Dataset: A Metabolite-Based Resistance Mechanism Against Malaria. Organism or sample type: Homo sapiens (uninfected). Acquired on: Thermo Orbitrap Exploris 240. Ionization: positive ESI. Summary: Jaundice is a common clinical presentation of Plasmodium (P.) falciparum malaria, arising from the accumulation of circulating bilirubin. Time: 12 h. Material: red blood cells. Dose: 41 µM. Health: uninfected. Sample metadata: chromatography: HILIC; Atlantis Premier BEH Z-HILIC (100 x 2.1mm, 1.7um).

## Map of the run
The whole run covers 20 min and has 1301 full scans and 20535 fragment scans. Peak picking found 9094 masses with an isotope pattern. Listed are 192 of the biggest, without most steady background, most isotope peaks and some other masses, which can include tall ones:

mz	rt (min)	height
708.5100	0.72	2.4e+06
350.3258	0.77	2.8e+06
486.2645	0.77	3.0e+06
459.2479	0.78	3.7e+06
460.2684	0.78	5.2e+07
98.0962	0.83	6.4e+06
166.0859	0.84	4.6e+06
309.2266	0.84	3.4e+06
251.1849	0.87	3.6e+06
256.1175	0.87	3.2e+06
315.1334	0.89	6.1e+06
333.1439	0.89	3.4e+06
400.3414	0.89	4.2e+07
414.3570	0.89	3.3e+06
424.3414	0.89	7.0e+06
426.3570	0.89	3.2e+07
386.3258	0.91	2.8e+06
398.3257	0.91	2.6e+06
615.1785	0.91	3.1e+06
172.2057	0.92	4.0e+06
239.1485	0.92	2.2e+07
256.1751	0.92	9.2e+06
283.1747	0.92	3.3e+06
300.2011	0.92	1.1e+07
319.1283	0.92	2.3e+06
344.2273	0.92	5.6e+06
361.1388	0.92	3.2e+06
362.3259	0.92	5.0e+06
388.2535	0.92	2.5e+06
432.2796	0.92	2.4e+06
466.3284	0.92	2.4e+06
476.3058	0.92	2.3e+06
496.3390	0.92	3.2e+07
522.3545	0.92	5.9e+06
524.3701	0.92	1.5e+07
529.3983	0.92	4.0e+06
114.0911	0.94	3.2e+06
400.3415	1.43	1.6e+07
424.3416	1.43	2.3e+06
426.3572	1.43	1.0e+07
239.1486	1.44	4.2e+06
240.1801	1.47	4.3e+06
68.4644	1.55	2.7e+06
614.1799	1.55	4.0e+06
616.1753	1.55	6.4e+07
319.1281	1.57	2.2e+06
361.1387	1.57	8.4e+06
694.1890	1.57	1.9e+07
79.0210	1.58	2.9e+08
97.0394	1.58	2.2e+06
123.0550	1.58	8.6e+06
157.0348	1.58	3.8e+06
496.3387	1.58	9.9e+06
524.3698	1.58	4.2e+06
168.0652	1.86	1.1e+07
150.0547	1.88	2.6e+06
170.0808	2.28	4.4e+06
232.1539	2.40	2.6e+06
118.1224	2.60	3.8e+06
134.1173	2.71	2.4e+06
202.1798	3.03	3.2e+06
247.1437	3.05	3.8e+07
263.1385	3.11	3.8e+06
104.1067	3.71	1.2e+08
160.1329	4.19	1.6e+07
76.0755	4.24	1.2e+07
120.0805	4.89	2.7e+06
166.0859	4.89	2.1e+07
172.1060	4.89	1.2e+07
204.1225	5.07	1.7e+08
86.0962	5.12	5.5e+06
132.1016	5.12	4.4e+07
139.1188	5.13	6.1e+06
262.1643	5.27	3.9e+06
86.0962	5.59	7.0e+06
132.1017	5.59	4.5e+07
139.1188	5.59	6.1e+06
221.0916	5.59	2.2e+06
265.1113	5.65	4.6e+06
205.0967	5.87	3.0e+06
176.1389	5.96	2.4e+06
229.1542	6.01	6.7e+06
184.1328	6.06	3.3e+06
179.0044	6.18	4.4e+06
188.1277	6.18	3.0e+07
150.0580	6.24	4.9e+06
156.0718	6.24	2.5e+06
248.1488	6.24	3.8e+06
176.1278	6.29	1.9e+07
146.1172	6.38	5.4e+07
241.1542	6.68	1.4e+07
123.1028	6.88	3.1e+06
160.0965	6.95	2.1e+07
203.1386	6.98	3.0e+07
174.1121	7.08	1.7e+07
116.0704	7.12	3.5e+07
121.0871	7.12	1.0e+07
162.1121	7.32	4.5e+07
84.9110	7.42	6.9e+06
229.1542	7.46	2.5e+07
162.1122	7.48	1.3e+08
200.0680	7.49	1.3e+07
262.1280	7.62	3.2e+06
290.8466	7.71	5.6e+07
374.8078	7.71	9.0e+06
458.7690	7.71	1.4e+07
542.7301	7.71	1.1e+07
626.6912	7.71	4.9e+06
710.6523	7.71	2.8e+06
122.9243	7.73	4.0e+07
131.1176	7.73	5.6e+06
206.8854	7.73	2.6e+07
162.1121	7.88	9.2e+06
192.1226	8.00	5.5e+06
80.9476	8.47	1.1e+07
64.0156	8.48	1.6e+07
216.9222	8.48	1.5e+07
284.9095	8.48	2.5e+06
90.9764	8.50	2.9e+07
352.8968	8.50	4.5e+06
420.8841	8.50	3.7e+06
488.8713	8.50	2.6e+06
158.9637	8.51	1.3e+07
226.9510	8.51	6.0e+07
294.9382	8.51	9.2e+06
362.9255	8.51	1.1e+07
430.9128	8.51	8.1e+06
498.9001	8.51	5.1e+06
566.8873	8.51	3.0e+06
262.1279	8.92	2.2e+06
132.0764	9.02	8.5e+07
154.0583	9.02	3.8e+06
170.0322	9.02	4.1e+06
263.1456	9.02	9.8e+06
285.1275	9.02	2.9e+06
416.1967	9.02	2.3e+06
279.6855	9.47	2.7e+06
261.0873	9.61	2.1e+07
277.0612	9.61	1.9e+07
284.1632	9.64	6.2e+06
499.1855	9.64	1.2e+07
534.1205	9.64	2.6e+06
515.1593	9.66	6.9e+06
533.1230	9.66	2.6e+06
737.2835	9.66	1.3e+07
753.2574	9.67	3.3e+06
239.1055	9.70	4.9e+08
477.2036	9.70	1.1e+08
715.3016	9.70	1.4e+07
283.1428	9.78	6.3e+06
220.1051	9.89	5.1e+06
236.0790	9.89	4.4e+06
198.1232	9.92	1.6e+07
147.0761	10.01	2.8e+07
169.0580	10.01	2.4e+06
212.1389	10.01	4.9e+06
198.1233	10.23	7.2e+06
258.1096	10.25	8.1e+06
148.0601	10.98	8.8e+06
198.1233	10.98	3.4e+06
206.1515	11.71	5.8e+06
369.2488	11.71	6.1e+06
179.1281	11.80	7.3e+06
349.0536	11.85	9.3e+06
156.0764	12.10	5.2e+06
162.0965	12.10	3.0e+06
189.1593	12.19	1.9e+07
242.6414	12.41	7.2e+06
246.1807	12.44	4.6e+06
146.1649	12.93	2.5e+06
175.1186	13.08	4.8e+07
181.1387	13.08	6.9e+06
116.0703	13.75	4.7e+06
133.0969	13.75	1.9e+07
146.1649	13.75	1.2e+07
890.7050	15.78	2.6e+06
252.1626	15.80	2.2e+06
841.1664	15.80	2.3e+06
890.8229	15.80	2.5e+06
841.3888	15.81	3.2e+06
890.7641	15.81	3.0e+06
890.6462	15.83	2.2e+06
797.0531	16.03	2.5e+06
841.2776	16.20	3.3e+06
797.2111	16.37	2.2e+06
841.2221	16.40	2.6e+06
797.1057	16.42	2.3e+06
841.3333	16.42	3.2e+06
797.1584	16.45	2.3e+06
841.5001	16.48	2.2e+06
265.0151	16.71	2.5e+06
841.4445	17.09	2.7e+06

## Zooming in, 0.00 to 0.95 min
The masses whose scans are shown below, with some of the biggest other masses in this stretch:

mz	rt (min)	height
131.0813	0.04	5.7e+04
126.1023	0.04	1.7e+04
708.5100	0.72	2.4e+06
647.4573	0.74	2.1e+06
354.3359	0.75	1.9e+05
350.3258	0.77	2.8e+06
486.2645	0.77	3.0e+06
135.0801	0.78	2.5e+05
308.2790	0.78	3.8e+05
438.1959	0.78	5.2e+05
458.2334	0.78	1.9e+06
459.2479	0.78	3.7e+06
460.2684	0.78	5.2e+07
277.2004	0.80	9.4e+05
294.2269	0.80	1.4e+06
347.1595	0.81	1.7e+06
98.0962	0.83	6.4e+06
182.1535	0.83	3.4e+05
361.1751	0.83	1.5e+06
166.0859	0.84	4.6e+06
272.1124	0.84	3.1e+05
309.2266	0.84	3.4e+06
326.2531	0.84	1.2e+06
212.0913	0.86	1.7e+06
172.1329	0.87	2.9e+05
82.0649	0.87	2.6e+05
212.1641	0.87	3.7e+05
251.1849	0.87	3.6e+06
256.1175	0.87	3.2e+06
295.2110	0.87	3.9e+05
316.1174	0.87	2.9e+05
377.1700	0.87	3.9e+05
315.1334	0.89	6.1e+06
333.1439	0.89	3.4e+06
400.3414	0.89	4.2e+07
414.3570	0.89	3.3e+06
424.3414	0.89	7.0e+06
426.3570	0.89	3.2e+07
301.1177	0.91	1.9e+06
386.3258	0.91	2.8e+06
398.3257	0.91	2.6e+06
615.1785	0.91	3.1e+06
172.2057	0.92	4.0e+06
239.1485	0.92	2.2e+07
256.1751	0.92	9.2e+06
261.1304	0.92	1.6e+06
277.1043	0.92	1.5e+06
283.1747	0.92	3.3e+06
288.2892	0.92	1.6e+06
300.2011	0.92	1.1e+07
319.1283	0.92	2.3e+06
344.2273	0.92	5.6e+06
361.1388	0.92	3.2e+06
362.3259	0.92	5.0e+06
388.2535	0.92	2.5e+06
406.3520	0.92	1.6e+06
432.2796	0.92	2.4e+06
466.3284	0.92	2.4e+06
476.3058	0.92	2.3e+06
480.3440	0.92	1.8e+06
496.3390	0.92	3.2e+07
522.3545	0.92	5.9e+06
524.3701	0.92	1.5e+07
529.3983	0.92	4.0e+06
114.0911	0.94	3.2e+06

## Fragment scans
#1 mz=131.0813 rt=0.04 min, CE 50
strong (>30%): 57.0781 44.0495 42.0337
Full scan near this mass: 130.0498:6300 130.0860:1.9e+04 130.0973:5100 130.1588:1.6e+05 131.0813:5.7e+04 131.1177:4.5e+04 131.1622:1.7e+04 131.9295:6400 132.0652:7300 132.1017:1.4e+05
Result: The ion is C5H11N2O2+.

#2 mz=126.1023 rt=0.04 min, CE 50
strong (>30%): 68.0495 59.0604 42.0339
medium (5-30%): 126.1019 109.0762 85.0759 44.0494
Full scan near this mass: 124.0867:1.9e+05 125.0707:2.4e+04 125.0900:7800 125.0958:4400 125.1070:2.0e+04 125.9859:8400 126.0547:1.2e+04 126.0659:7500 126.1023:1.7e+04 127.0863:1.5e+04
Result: Fragment formulas: 68.0495 C4H6N+, 59.0604 C2H7N2+, 44.0494 C2H6N+, 42.0339 C2H4N+. Ion C6H12N3+, likely [M+H]+ of C6H11N3; structure open.

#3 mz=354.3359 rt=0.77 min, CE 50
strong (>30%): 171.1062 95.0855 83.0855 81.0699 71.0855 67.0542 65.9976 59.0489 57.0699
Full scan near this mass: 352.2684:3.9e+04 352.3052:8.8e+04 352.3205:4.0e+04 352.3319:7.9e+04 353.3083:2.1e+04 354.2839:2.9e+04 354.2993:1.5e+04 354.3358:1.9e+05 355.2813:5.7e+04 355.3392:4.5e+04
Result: Fragments: 95.0855 C7H11+, 57.0699 C4H9+. The ion is C22H44NO2+.

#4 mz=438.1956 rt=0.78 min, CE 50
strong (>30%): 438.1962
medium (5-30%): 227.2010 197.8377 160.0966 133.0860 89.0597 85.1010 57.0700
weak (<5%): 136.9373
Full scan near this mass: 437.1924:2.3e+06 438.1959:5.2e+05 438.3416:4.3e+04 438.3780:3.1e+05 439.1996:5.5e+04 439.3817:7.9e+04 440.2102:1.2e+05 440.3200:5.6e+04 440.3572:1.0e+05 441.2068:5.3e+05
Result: Best ion formula, uncertain: C24H30NaO6+. What was isolated is the M+1 isotope of that ion.

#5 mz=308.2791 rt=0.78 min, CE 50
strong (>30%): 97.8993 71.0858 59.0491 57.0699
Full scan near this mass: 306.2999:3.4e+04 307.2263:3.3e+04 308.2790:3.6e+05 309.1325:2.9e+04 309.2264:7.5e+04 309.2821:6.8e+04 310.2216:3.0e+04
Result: The ion is C16H38NO4+. Another ion of the same compound would help confirm this.

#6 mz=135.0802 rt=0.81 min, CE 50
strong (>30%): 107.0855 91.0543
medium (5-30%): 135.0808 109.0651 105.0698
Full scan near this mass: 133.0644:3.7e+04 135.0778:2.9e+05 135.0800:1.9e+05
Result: Fragment formulas: 107.0855 C8H11+, 91.0543 C7H7+. The ion is C9H11O+. Possibly formed in the source.

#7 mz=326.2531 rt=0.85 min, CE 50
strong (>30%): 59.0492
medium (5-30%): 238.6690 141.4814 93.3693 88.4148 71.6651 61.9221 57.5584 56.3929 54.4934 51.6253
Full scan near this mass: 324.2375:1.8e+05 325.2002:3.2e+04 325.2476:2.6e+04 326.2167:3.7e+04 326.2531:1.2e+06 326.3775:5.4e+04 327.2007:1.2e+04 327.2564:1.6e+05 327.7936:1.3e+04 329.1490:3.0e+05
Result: The ion is C15H36NO6+. Another ion of the same compound would help confirm this. Some main peaks are unassigned, so the spectrum may be mixed.

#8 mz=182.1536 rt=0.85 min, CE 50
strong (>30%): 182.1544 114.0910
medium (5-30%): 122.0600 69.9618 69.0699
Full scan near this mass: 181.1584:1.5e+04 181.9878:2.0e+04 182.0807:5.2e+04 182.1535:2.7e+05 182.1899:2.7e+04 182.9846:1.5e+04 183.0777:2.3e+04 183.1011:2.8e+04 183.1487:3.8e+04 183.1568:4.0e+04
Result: Neutral losses: C5H8 to 114.0910. Peaks explained: 114.0910 C6H12NO+, 69.0699 C5H9+. Ion C11H20NO+, likely [M+H]+ of C11H19NO; structure open.

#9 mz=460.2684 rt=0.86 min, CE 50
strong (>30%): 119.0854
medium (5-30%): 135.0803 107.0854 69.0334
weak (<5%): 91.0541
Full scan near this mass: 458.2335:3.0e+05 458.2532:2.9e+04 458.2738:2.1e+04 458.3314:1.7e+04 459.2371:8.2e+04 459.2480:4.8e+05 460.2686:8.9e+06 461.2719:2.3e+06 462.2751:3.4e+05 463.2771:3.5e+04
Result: Best ion formula, uncertain: C26H38NO6+. A better scan would help confirm this.

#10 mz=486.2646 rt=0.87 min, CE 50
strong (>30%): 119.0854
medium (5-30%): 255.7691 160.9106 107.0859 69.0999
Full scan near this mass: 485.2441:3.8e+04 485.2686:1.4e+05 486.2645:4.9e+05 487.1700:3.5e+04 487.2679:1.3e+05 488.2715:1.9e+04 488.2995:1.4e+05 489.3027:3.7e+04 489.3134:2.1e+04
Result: Low-mass fragments fit 119.0854 C9H11+, 107.0859 C8H11+.

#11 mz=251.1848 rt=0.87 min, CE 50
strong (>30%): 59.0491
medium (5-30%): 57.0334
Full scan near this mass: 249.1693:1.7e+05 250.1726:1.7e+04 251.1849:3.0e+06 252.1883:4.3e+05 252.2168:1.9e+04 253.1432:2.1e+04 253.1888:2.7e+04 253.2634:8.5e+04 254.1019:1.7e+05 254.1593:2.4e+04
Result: Fragments: 59.0491 C3H7O+, 57.0334 C3H5O+. Tentatively Tetrapropylene glycol, CC(O)COC(C)COC(C)COC(C)CO (C12H26O5, [M+H]+).
Ranked candidates for C12H26O5 [M+H]+: Tetrapropylene glycol, CC(O)COC(C)COC(C)COC(C)CO, p=0.52; CC(O)COCC(C)OC(C)COCC(C)O, p=0.07; 1-[2-[2-(2-hydroxypropoxy)propoxy]propoxy]propan-2-ol, CC(O)COCC(C)OCC(C)OCC(C)O, p=0.06; 3-[3-[3-(3-hydroxypropoxy)propoxy]propoxy]propan-1-ol, OCCCOCCCOCCCOCCCO, p=0.04; something else, p=0.31

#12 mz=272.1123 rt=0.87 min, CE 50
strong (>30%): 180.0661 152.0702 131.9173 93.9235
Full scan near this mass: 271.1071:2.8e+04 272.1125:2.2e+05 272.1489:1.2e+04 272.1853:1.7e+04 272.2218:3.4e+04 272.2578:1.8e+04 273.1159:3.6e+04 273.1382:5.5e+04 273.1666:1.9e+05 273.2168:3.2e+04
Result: Assigned ions: 180.0661 C9H10NO3+, 152.0702 C8H10NO2+. Best ion formula, uncertain: C12H18NO6+.
Ranked candidates for C12H17NO6 [M+H]+: 2,3-dihydroxypropyl 2-amino-3,5-dimethoxybenzoate, COc1cc(OC)c(N)c(C(=O)OCC(O)CO)c1, p=0.15; something else, p=0.85

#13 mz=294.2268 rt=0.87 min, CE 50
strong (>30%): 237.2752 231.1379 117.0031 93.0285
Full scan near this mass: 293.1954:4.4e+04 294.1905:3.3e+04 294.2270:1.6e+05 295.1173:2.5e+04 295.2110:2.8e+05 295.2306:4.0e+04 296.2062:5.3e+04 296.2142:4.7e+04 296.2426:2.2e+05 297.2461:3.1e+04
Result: Best ion formula, uncertain: C14H32NO5+. Another ion of the same compound would help confirm this. Some main peaks are unassigned, so the spectrum may be mixed.

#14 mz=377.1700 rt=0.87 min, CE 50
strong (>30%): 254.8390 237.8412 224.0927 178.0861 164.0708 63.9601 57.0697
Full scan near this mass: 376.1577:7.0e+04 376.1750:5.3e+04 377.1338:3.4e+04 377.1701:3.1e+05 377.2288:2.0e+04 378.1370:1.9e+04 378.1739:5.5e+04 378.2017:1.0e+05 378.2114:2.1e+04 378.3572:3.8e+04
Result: Best ion formula, uncertain: C19H25N2O6+. A better scan would help confirm this.

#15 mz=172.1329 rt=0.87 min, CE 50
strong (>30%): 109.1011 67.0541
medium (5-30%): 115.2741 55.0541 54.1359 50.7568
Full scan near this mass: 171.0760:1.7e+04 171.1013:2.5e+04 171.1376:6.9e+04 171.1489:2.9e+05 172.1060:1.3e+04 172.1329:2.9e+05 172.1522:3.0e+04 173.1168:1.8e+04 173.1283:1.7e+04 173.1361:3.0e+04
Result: Assigned product ions: 109.1011 C8H13+, 67.0541 C5H7+, 55.0541 C4H7+. The ion is C9H18NO2+.

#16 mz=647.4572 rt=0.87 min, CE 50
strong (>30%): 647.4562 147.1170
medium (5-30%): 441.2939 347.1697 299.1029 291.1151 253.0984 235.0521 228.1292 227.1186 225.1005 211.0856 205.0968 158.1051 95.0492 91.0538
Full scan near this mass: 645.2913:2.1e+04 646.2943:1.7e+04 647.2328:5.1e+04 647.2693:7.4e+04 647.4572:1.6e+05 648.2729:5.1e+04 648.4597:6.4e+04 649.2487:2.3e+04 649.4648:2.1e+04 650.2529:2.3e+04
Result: Tentatively Irgafos 168, CC(C)(C)c1ccc(OP(Oc2ccc(C(C)(C)C)cc2C(C)(C)C)Oc2ccc(C(C)(C)C)cc2C(C)(C)C)c(C(C)(C)C)c1 (C42H63O3P, [M+H]+). A better scan would help confirm this.
Ranked candidates for C42H63O3P [M+H]+: Irgafos 168, CC(C)(C)c1ccc(OP(Oc2ccc(C(C)(C)C)cc2C(C)(C)C)Oc2ccc(C(C)(C)C)cc2C(C)(C)C)c(C(C)(C)C)c1, p=0.64; something else, p=0.36

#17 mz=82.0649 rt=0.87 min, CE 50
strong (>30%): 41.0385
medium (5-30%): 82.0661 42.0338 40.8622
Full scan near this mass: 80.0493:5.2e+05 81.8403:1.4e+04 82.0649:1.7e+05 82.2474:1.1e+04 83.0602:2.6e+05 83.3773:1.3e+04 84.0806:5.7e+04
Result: The ion is C5H8N+.

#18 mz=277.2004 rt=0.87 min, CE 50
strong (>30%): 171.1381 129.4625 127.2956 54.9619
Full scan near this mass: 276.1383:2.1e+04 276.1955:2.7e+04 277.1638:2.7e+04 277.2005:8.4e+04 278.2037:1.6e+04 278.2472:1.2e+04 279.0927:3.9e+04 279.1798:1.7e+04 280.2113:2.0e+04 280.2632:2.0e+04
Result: The ion is C14H29O5+. A better scan would help confirm this. Some main peaks are unassigned, so the spectrum may be mixed.

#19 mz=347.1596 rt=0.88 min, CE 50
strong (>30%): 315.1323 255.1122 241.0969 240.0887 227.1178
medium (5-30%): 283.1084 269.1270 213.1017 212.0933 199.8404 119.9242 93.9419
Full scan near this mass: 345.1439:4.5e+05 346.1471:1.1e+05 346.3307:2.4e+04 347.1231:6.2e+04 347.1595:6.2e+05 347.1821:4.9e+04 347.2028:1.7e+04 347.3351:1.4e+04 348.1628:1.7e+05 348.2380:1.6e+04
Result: Fragments: 255.1122 C15H15N2O2+, 241.0969 C14H13N2O2+, 227.1178 C14H15N2O+. Ion C18H23N2O5+, likely [M+H]+ of C18H22N2O5; structure open.

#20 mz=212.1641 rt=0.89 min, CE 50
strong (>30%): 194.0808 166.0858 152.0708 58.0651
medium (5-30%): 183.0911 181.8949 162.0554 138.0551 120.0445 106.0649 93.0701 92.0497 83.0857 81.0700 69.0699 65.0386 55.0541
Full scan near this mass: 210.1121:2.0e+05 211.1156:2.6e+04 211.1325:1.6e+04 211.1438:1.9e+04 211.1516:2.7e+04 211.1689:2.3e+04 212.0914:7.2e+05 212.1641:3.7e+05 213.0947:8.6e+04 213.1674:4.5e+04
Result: The ion is C12H22NO2+. The spectrum may be mixed.

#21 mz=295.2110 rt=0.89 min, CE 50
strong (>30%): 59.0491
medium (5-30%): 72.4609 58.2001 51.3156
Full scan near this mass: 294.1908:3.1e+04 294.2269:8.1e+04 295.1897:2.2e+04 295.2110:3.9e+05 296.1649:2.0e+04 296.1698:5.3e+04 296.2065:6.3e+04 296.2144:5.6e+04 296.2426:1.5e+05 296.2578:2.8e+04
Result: Best ion formula, uncertain: C14H31O6+. A better scan would help confirm this.

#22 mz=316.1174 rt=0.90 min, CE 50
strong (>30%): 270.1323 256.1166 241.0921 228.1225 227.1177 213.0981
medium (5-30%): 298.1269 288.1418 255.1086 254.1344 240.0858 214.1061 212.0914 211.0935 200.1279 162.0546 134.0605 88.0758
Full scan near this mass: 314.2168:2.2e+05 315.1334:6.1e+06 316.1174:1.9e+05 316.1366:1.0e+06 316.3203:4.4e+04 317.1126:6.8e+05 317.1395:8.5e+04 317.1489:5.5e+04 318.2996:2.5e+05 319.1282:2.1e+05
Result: Best ion formula, uncertain: C17H18NO5+. Another ion of the same compound would help confirm this. The spectrum may be mixed.

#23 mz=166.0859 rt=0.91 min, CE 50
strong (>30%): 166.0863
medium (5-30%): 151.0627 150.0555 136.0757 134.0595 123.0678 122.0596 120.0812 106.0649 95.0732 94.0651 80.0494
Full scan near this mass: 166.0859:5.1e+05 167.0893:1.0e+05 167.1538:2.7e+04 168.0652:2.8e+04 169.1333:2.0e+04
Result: Neutral losses: CH2O to 136.0757, CH4O to 134.0595, CH2O2 to 120.0812, C2H4O2 to 106.0649. Assigned ions: 150.0555 C8H8NO2+, 106.0649 C7H8N+, 94.0651 C6H8N+. Ion C9H12NO2+, likely [M+H]+ of C9H11NO2; structure open.

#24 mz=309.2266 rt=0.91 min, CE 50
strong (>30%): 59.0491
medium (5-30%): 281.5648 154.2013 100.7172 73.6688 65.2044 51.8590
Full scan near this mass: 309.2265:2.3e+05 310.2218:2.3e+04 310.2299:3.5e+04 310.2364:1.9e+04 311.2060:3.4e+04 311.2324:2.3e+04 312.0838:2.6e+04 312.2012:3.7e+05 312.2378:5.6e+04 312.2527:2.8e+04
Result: Likely PPG (5), CC(O)COC(C)COC(C)COC(C)COC(C)CO (C15H32O6, [M+H]+). A better scan would help confirm this.
Ranked candidates for C15H32O6 [M+H]+: PPG (5), CC(O)COC(C)COC(C)COC(C)COC(C)CO, p=0.77; CC(O)COC(C)COCC(C)OCC(C)OCC(C)O, p=0.07; CC(O)COCC(C)OC(C)COCC(C)OC(C)CO, p=0.03; something else, p=0.13

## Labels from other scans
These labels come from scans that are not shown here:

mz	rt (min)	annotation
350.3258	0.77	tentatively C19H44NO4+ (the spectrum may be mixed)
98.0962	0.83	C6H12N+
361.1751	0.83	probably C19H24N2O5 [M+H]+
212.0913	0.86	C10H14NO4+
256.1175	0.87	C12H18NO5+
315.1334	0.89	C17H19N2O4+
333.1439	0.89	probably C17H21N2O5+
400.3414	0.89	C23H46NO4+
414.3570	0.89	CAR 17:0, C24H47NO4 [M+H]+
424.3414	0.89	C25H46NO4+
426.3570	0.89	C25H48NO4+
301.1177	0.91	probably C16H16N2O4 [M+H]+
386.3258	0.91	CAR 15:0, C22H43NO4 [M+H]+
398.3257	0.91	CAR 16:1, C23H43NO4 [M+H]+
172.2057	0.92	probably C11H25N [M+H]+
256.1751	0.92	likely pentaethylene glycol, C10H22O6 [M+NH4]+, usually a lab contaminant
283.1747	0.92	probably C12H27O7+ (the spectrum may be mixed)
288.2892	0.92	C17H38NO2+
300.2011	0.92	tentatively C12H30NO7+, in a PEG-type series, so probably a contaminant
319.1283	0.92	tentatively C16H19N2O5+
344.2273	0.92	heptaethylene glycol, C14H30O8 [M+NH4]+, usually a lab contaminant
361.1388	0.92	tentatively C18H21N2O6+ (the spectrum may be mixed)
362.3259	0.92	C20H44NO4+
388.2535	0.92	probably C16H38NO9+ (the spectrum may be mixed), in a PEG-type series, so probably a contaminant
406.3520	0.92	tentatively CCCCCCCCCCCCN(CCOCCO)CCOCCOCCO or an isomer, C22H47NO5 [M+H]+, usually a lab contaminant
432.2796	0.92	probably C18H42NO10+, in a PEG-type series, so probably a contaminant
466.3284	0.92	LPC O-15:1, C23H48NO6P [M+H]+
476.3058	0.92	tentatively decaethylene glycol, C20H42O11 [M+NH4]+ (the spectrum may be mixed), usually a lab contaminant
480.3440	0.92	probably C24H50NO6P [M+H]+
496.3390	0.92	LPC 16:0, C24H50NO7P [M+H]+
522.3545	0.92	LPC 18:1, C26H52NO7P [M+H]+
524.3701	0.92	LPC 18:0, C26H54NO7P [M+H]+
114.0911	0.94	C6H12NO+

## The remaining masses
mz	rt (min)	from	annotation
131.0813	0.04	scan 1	C5H11N2O2+
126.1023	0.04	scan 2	probably C6H11N3 [M+H]+
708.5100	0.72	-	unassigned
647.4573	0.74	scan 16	tentatively Irgafos 168, C42H63O3P [M+H]+, usually a lab contaminant
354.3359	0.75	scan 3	C22H44NO2+
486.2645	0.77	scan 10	unassigned
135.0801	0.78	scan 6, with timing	C9H11O+, probably an in-source fragment of the molecule that gives 460.2684 (tentatively C26H38NO6+)
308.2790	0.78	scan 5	probably C16H38NO4+
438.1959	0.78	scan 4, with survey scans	probably an isotope peak of 437.1925
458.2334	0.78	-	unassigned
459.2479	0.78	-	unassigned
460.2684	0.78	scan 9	tentatively C26H38NO6+
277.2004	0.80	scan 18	probably C14H29O5+ (the spectrum may be mixed)
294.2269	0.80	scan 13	tentatively C14H32NO5+ (the spectrum may be mixed)
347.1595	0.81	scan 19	probably C18H22N2O5 [M+H]+
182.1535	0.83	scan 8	probably C11H19NO [M+H]+
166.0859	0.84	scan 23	probably C9H11NO2 [M+H]+
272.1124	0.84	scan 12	tentatively C12H18NO6+
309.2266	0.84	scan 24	likely PPG (5), C15H32O6 [M+H]+, usually a lab contaminant
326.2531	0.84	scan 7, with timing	probably [M+NH4]+ of the molecule that gives 309.2266 (likely PPG (5)), usually a lab contaminant
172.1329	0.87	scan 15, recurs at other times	C9H18NO2+ (perhaps background, or a peak's tail)
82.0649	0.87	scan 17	C5H8N+
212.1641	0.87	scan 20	probably C12H22NO2+ (the spectrum may be mixed)
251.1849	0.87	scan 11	tentatively Tetrapropylene glycol, C12H26O5 [M+H]+, usually a lab contaminant
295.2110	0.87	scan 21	tentatively C14H31O6+
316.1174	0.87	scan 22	tentatively C17H18NO5+ (the spectrum may be mixed)
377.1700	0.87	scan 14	tentatively C19H25N2O6+
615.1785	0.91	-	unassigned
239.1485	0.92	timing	probably [M+H]+ of the molecule that gives 256.1751 (likely pentaethylene glycol), usually a lab contaminant
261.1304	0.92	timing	probably [M+Na]+ of the molecule that gives 256.1751 (likely pentaethylene glycol), usually a lab contaminant
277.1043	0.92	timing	probably [M+K]+ of the molecule that gives 256.1751 (likely pentaethylene glycol), usually a lab contaminant
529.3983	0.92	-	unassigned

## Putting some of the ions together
- At 0.84 min, 2 masses probably come from one molecule, likely PPG (5) (C15H32O6), usually a lab contaminant: 309.2266 [M+H]+ and 326.2531 [M+NH4]+.
- At 0.92 min, 4 masses probably come from one molecule, likely pentaethylene glycol (C10H22O6), usually a lab contaminant: 256.1751 [M+NH4]+, 239.1485 [M+H]+, 261.1304 [M+Na]+ and 277.1043 [M+K]+.